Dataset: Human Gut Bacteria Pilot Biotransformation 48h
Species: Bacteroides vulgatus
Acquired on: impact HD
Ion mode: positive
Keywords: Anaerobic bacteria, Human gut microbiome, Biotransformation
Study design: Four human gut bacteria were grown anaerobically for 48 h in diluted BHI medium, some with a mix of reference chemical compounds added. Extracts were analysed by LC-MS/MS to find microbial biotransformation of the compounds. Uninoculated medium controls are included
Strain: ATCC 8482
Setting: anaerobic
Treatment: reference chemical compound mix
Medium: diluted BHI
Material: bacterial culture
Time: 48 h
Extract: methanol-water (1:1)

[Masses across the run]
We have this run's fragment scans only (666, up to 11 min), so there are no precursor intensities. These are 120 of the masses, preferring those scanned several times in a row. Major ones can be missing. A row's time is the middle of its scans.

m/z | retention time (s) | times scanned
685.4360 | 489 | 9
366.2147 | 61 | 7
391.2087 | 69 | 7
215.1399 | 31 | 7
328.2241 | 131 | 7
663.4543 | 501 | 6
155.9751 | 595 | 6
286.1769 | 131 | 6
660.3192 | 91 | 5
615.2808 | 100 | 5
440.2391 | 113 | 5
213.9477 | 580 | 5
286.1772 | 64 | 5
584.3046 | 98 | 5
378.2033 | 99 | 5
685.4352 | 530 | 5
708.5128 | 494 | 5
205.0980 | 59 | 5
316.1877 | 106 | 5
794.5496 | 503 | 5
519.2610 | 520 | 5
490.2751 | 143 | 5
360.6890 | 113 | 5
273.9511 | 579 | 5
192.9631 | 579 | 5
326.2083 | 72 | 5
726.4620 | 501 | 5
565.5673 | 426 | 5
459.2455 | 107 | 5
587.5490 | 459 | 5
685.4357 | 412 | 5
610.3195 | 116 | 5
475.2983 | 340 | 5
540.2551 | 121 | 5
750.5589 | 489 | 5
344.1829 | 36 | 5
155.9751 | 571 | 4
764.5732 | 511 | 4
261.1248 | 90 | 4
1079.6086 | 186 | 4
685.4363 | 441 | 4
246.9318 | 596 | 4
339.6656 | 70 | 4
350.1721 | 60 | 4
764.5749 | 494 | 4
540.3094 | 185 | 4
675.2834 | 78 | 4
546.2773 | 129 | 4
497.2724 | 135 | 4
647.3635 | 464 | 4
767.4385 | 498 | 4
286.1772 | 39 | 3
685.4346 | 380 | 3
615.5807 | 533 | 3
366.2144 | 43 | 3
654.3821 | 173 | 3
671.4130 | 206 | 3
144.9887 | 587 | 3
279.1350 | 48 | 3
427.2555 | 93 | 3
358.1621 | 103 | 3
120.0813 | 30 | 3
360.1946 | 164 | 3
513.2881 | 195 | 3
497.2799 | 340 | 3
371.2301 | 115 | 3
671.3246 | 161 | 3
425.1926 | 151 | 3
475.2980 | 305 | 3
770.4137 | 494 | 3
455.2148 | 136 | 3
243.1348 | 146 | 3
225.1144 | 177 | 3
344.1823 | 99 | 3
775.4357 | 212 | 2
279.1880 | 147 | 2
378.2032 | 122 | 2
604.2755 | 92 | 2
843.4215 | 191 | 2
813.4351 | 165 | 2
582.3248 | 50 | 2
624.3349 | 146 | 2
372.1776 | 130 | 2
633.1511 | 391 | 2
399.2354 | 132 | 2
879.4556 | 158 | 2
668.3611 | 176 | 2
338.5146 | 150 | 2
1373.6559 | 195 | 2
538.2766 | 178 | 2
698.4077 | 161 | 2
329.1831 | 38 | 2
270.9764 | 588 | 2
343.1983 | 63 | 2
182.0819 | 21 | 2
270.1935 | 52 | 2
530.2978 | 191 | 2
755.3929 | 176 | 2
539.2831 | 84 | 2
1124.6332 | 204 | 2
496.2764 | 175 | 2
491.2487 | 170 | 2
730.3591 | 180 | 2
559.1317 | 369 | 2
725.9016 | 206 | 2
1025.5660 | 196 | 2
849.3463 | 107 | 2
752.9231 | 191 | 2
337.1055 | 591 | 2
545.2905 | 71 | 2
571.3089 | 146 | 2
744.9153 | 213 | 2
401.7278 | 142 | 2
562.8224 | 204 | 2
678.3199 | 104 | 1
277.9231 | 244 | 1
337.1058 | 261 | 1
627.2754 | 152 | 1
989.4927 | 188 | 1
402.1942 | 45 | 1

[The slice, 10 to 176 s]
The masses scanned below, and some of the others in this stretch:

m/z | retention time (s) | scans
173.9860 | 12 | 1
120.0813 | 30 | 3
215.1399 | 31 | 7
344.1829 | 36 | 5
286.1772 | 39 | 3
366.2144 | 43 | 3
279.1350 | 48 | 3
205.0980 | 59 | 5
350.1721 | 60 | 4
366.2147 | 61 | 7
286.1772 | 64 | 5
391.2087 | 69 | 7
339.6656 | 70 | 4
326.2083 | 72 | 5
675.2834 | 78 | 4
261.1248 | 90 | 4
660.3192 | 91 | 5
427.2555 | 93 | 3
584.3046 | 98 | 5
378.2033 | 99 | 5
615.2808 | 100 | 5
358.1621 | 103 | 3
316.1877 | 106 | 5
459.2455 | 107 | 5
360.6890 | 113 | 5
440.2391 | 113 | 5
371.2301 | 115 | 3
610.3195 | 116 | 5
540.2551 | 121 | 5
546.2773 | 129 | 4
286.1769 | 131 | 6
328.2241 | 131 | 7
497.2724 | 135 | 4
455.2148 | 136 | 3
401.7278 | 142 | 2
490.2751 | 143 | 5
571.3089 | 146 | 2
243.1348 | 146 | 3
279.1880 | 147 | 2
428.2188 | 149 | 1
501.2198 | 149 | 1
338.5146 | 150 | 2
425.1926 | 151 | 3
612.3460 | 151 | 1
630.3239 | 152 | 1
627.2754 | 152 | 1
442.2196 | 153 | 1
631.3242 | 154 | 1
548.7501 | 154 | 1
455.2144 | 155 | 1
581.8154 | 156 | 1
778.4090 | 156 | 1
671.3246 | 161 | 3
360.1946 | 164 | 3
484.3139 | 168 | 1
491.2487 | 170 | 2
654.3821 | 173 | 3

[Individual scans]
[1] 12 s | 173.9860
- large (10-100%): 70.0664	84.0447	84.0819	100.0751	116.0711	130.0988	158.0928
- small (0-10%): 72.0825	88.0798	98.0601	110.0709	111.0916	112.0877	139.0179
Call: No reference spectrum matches. No formula scored well.

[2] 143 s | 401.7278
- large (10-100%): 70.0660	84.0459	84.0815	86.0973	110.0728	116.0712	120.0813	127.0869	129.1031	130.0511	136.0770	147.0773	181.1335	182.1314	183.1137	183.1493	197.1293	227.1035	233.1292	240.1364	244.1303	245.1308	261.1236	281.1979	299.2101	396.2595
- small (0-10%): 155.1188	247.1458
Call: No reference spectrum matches. No formula scored well. Small ions: 155.1188 C8H15N2O+, 147.0773 C5H11N2O3+, 130.0511 C5H8NO3+, 129.1031 C6H13N2O+, 127.0869 C6H11N2O+, 120.0813 C8H10N+, 116.0712 C5H10NO2+, 86.0973 C5H12N+, 84.0815 C5H10N+.

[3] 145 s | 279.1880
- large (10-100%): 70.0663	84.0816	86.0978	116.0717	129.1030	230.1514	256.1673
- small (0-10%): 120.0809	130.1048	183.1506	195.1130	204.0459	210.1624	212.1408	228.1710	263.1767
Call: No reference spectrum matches. No formula scored well. Small ions: 116.0717 C5H10NO2+, 84.0816 C5H10N+.

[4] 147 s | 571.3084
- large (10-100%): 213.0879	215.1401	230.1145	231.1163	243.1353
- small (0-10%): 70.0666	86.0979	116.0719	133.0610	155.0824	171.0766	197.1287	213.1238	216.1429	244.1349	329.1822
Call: Tentative composition C25H43N6O9+.
Possible structures for C25H42N6O9 [M+H]+ (probability):
  CCC(C)C(NC(=O)C(N)CCC(=O)O)C(=O)NC(C(=O)N1CCCC1C(=O)NC(CC(N)=O)C(=O)O)C(C)C (0.29)
  something else (0.71)
Peak assignments:
  329.1822 = C13H29O9+
  244.1349 = C15H18NO2+
  243.1353 = C11H19N2O4+
  230.1145 = C9H16N3O4+
  215.1401 = C10H19N2O3+
  213.1238 = C10H17N2O3+
  213.0879 = C9H13N2O4+
  197.1287 = C10H17N2O2+
  171.0766 = C7H11N2O3+
  155.0824 = C7H11N2O2+
  133.0610 = C4H9N2O3+
  116.0719 = C5H10NO2+
  86.0979 = C5H12N+

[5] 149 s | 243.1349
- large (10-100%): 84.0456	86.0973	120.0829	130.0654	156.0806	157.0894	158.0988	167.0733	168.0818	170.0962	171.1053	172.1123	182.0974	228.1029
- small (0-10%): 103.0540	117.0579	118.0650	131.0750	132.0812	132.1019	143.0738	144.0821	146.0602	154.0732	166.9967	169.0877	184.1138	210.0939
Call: The ion is C11H19N2O4+. This scan alone may not settle the call. Much of the strong signal is not assigned to this ion.

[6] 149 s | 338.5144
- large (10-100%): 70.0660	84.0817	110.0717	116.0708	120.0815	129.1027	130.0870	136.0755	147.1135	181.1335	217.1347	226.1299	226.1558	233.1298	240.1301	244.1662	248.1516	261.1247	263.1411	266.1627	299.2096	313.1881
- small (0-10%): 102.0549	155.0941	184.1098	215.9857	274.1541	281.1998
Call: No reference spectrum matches. No formula scored well. Small ions: 130.0870 C6H12NO2+, 129.1027 C6H13N2O+, 120.0815 C8H10N+, 116.0708 C5H10NO2+, 110.0717 C5H8N3+, 84.0817 C5H10N+, 70.0660 C4H8N+.

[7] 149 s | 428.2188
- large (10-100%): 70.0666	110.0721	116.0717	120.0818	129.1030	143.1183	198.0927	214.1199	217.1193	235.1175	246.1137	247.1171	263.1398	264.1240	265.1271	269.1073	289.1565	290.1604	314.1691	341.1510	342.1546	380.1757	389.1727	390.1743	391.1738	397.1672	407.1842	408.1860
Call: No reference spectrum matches. No formula scored well. Small ions: 143.1183 C7H15N2O+, 129.1030 C6H13N2O+, 120.0818 C8H10N+, 116.0717 C5H10NO2+, 110.0721 C5H8N3+.

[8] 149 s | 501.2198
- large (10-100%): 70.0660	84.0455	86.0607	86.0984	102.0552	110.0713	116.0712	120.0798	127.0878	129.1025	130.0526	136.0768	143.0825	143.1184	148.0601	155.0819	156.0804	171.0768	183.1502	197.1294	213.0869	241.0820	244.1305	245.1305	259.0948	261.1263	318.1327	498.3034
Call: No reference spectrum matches. No formula scored well. Small ions: 155.0819 C7H11N2O2+, 143.1184 C7H15N2O+, 143.0825 C6H11N2O2+, 136.0768 C8H10NO+, 129.1025 C6H13N2O+, 127.0878 C6H11N2O+, 116.0712 C5H10NO2+, 102.0552 C4H8NO2+, 86.0607 C4H8NO+, 70.0660 C4H8N+.

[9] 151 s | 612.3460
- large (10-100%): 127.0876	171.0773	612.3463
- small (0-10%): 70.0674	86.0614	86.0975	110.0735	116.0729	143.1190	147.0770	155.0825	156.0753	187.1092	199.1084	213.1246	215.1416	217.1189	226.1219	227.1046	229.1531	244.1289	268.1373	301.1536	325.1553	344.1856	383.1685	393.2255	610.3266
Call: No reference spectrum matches. No formula scored well. Small ions: 171.0773 C7H11N2O3+, 155.0825 C7H11N2O2+, 147.0770 C5H11N2O3+, 143.1190 C7H15N2O+, 127.0876 C6H11N2O+.

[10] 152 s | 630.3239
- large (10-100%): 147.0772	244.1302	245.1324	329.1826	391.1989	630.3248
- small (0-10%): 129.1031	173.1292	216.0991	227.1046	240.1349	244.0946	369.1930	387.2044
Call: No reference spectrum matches. No formula scored well. Small ions: 173.1292 C8H17N2O2+, 147.0772 C5H11N2O3+, 129.1031 C6H13N2O+.

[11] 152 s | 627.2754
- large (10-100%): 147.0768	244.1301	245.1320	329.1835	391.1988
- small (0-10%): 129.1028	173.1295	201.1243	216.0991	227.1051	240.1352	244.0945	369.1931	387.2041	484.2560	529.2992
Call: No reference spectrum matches. No formula scored well. Small ions: 173.1295 C8H17N2O2+, 129.1028 C6H13N2O+.

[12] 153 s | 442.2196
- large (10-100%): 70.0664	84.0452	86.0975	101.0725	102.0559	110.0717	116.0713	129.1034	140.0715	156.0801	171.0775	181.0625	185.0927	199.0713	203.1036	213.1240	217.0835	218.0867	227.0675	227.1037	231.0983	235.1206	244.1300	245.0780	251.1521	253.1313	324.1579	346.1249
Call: Tentative composition C20H32N3O8+. Another ion of the same compound would help confirm this.
Peak assignments:
  324.1579 = C15H22N3O5+
  251.1521 = C14H21NO3+•
  245.0780 = C9H13N2O6+
  244.1300 = C10H18N3O4+
  231.0983 = C9H15N2O5+
  227.1037 = C10H15N2O4+
  227.0675 = C9H11N2O5+
  217.0835 = C8H13N2O5+
  213.1240 = C10H17N2O3+
  203.1036 = C8H15N2O4+
  185.0927 = C8H13N2O3+
  181.0625 = C8H9N2O3+
  171.0775 = C7H11N2O3+
  140.0715 = C7H10NO2+
  129.1034 = C6H13N2O+
  116.0713 = C5H10NO2+
  110.0717 = C5H8N3+
  102.0559 = C4H8NO2+
  101.0725 = C4H9N2O+
  86.0975 = C5H12N+
  84.0452 = C4H6NO+
  70.0664 = C4H8N+

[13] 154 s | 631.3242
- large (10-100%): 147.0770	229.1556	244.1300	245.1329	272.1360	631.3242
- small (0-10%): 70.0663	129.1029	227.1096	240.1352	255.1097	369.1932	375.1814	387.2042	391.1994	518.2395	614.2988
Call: Tentative composition C26H47N8O8S+. This scan alone may not settle the call.
Peak assignments:
  631.3242 = C26H47N8O8S+ precursor
  614.2988 = C26H44N7O8S+ loss of NH3
  244.1300 = C10H18N3O4+
  240.1352 = C11H18N3O3+
  229.1556 = C11H21N2O3+
  147.0770 = C5H11N2O3+
  129.1029 = C6H13N2O+
  70.0663 = C4H8N+

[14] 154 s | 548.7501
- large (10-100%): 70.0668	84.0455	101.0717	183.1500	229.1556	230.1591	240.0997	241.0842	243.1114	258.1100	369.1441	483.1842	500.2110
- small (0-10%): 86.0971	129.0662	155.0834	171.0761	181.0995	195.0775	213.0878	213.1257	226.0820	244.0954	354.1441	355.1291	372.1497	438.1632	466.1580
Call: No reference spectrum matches. No formula scored well. Small ions: 129.0662 C5H9N2O2+, 101.0717 C4H9N2O+, 86.0971 C5H12N+.

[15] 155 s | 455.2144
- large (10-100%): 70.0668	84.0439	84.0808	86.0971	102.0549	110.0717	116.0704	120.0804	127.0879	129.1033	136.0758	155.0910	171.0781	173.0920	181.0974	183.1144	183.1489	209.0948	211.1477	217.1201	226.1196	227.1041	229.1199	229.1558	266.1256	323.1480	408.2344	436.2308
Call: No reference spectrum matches. No formula scored well. Small ions: 129.1033 C6H13N2O+, 110.0717 C5H8N3+, 86.0971 C5H12N+.

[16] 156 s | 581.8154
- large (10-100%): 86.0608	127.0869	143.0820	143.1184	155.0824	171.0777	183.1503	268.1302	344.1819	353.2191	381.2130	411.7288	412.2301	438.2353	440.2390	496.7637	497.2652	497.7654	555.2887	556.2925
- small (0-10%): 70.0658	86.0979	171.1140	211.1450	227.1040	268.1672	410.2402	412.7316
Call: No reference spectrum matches. No formula scored well. Small ions: 171.1140 C8H15N2O2+, 171.0777 C7H11N2O3+, 155.0824 C7H11N2O2+, 143.1184 C7H15N2O+, 143.0820 C6H11N2O2+, 127.0869 C6H11N2O+, 86.0608 C4H8NO+, 70.0658 C4H8N+.

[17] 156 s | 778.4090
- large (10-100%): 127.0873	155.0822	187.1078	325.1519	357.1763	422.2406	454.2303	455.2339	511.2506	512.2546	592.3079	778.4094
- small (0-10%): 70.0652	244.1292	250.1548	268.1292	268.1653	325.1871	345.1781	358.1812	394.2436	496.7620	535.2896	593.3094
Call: Ion C35H56N9O11+, likely [M+H]+ of C35H55N9O11; structure open.
Possible structures for C35H55N9O11 [M+H]+ (probability):
  CC(C)CC(NC(=O)C1CCCN1C(=O)CN)C(=O)NCC(=O)N1CCCC1C(=O)N1CC(O)CC1C(=O)NCC(=O)N1CCCC1C(=O)NC(C)C(=O)O (in silico) (0.11)
  something else (0.89)
Peak assignments:
  778.4094 = C35H56N9O11+ precursor
  592.3079 = C22H42N9O10+
  454.2303 = C19H36NO11+
  422.2406 = C19H36NO9+
  394.2436 = C14H32N7O6+
  325.1871 = C14H29O8+
  268.1653 = C9H18N9O+
  268.1292 = C10H16N6O3+•
  155.0822 = C7H11N2O2+
  127.0873 = C6H11N2O+
  70.0652 = C4H8N+

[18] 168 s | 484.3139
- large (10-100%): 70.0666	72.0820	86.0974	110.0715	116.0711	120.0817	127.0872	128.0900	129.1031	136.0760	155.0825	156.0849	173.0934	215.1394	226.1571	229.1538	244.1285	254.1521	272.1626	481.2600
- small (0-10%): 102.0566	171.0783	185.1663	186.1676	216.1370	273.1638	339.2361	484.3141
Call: Ion C23H42N5O6+, likely [M+H]+ of C23H41N5O6; structure open. Class: Polypeptides. This scan alone may not settle the call.
Possible structures for C23H41N5O6 [M+H]+ (probability):
  CC(C)CC(NC(=O)C(N)C(C)C)C(=O)NCC(=O)N1CCCC1C(=O)NC(C(=O)O)C(C)C (0.16)
  CCC(C)C(NC(=O)C(N)C(C)C)C(=O)NCC(=O)N1CCCC1C(=O)NC(C(=O)O)C(C)C (in silico) (0.03)
  something else (0.81)
Peak assignments:
  484.3141 = C23H42N5O6+ precursor
  272.1626 = C12H22N3O4+
  254.1521 = C12H20N3O3+
  226.1571 = C11H20N3O2+
  215.1394 = C10H19N2O3+
  185.1663 = C10H21N2O+
  173.0934 = C7H13N2O3+
  171.0783 = C7H11N2O3+
  155.0825 = C7H11N2O2+
  136.0760 = C8H10NO+
  129.1031 = C6H13N2O+
  127.0872 = C6H11N2O+
  120.0817 = C8H10N+
  116.0711 = C5H10NO2+
  110.0715 = C5H8N3+
  86.0974 = C5H12N+
  72.0820 = C4H10N+

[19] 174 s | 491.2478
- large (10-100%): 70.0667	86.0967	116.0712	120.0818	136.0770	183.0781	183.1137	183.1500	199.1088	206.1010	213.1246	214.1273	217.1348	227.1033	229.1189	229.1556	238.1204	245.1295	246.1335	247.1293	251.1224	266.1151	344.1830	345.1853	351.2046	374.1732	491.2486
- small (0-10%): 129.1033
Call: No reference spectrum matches. No formula scored well. Small ions: 129.1033 C6H13N2O+, 120.0818 C8H10N+, 116.0712 C5H10NO2+, 86.0967 C5H12N+.

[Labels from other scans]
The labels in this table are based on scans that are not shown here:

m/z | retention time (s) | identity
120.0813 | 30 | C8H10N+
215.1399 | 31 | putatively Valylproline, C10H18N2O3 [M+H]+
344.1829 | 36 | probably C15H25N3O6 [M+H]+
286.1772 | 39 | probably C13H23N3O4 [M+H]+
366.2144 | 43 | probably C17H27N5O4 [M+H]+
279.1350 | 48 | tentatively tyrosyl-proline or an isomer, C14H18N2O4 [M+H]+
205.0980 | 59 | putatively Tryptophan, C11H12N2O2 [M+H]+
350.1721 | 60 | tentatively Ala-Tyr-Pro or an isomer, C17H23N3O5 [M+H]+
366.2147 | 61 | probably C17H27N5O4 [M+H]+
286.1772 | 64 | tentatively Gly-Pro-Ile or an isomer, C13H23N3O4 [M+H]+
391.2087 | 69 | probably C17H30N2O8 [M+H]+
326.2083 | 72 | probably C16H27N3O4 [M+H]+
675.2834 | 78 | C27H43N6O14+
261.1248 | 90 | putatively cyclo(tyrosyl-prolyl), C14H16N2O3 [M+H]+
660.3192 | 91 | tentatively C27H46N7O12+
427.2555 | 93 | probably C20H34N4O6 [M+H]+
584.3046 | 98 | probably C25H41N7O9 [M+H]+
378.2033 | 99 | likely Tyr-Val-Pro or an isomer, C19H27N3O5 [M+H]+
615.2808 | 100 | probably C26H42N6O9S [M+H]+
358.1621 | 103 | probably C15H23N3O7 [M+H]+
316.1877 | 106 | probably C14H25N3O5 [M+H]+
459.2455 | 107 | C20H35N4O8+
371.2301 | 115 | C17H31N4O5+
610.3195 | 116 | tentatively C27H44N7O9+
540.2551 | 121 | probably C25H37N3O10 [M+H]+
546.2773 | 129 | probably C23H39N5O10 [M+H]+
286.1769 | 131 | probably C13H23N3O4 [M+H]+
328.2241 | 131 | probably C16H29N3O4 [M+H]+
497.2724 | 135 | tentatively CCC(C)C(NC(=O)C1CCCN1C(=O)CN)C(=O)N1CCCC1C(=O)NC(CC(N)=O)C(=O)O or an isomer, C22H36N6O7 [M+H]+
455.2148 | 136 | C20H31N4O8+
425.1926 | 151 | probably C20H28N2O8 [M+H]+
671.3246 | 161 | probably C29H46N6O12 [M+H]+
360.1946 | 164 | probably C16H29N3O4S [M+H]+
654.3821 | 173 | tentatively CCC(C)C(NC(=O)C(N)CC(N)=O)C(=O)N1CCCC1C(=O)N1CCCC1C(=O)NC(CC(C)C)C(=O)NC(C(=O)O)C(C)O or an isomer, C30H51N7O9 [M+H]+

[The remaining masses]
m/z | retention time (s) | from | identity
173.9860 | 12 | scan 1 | unknown
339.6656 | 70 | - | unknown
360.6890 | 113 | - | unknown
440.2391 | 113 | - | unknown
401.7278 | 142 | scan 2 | unknown
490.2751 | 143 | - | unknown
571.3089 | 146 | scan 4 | tentatively C25H43N6O9+
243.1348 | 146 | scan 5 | probably C11H19N2O4+ (the spectrum may be mixed)
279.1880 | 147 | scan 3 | unknown
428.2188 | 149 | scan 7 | unknown
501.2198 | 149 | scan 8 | unknown
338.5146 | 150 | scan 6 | unknown
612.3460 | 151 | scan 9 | unknown
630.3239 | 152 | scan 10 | unknown
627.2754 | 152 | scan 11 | unknown
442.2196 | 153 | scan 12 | tentatively C20H32N3O8+
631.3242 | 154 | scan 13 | tentatively C26H47N8O8S+
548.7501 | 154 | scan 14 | unknown
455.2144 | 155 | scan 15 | unknown
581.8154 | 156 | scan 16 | unknown
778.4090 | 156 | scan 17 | probably C35H55N9O11 [M+H]+
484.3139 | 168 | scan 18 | probably C23H41N5O6 [M+H]+
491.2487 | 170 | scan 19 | unknown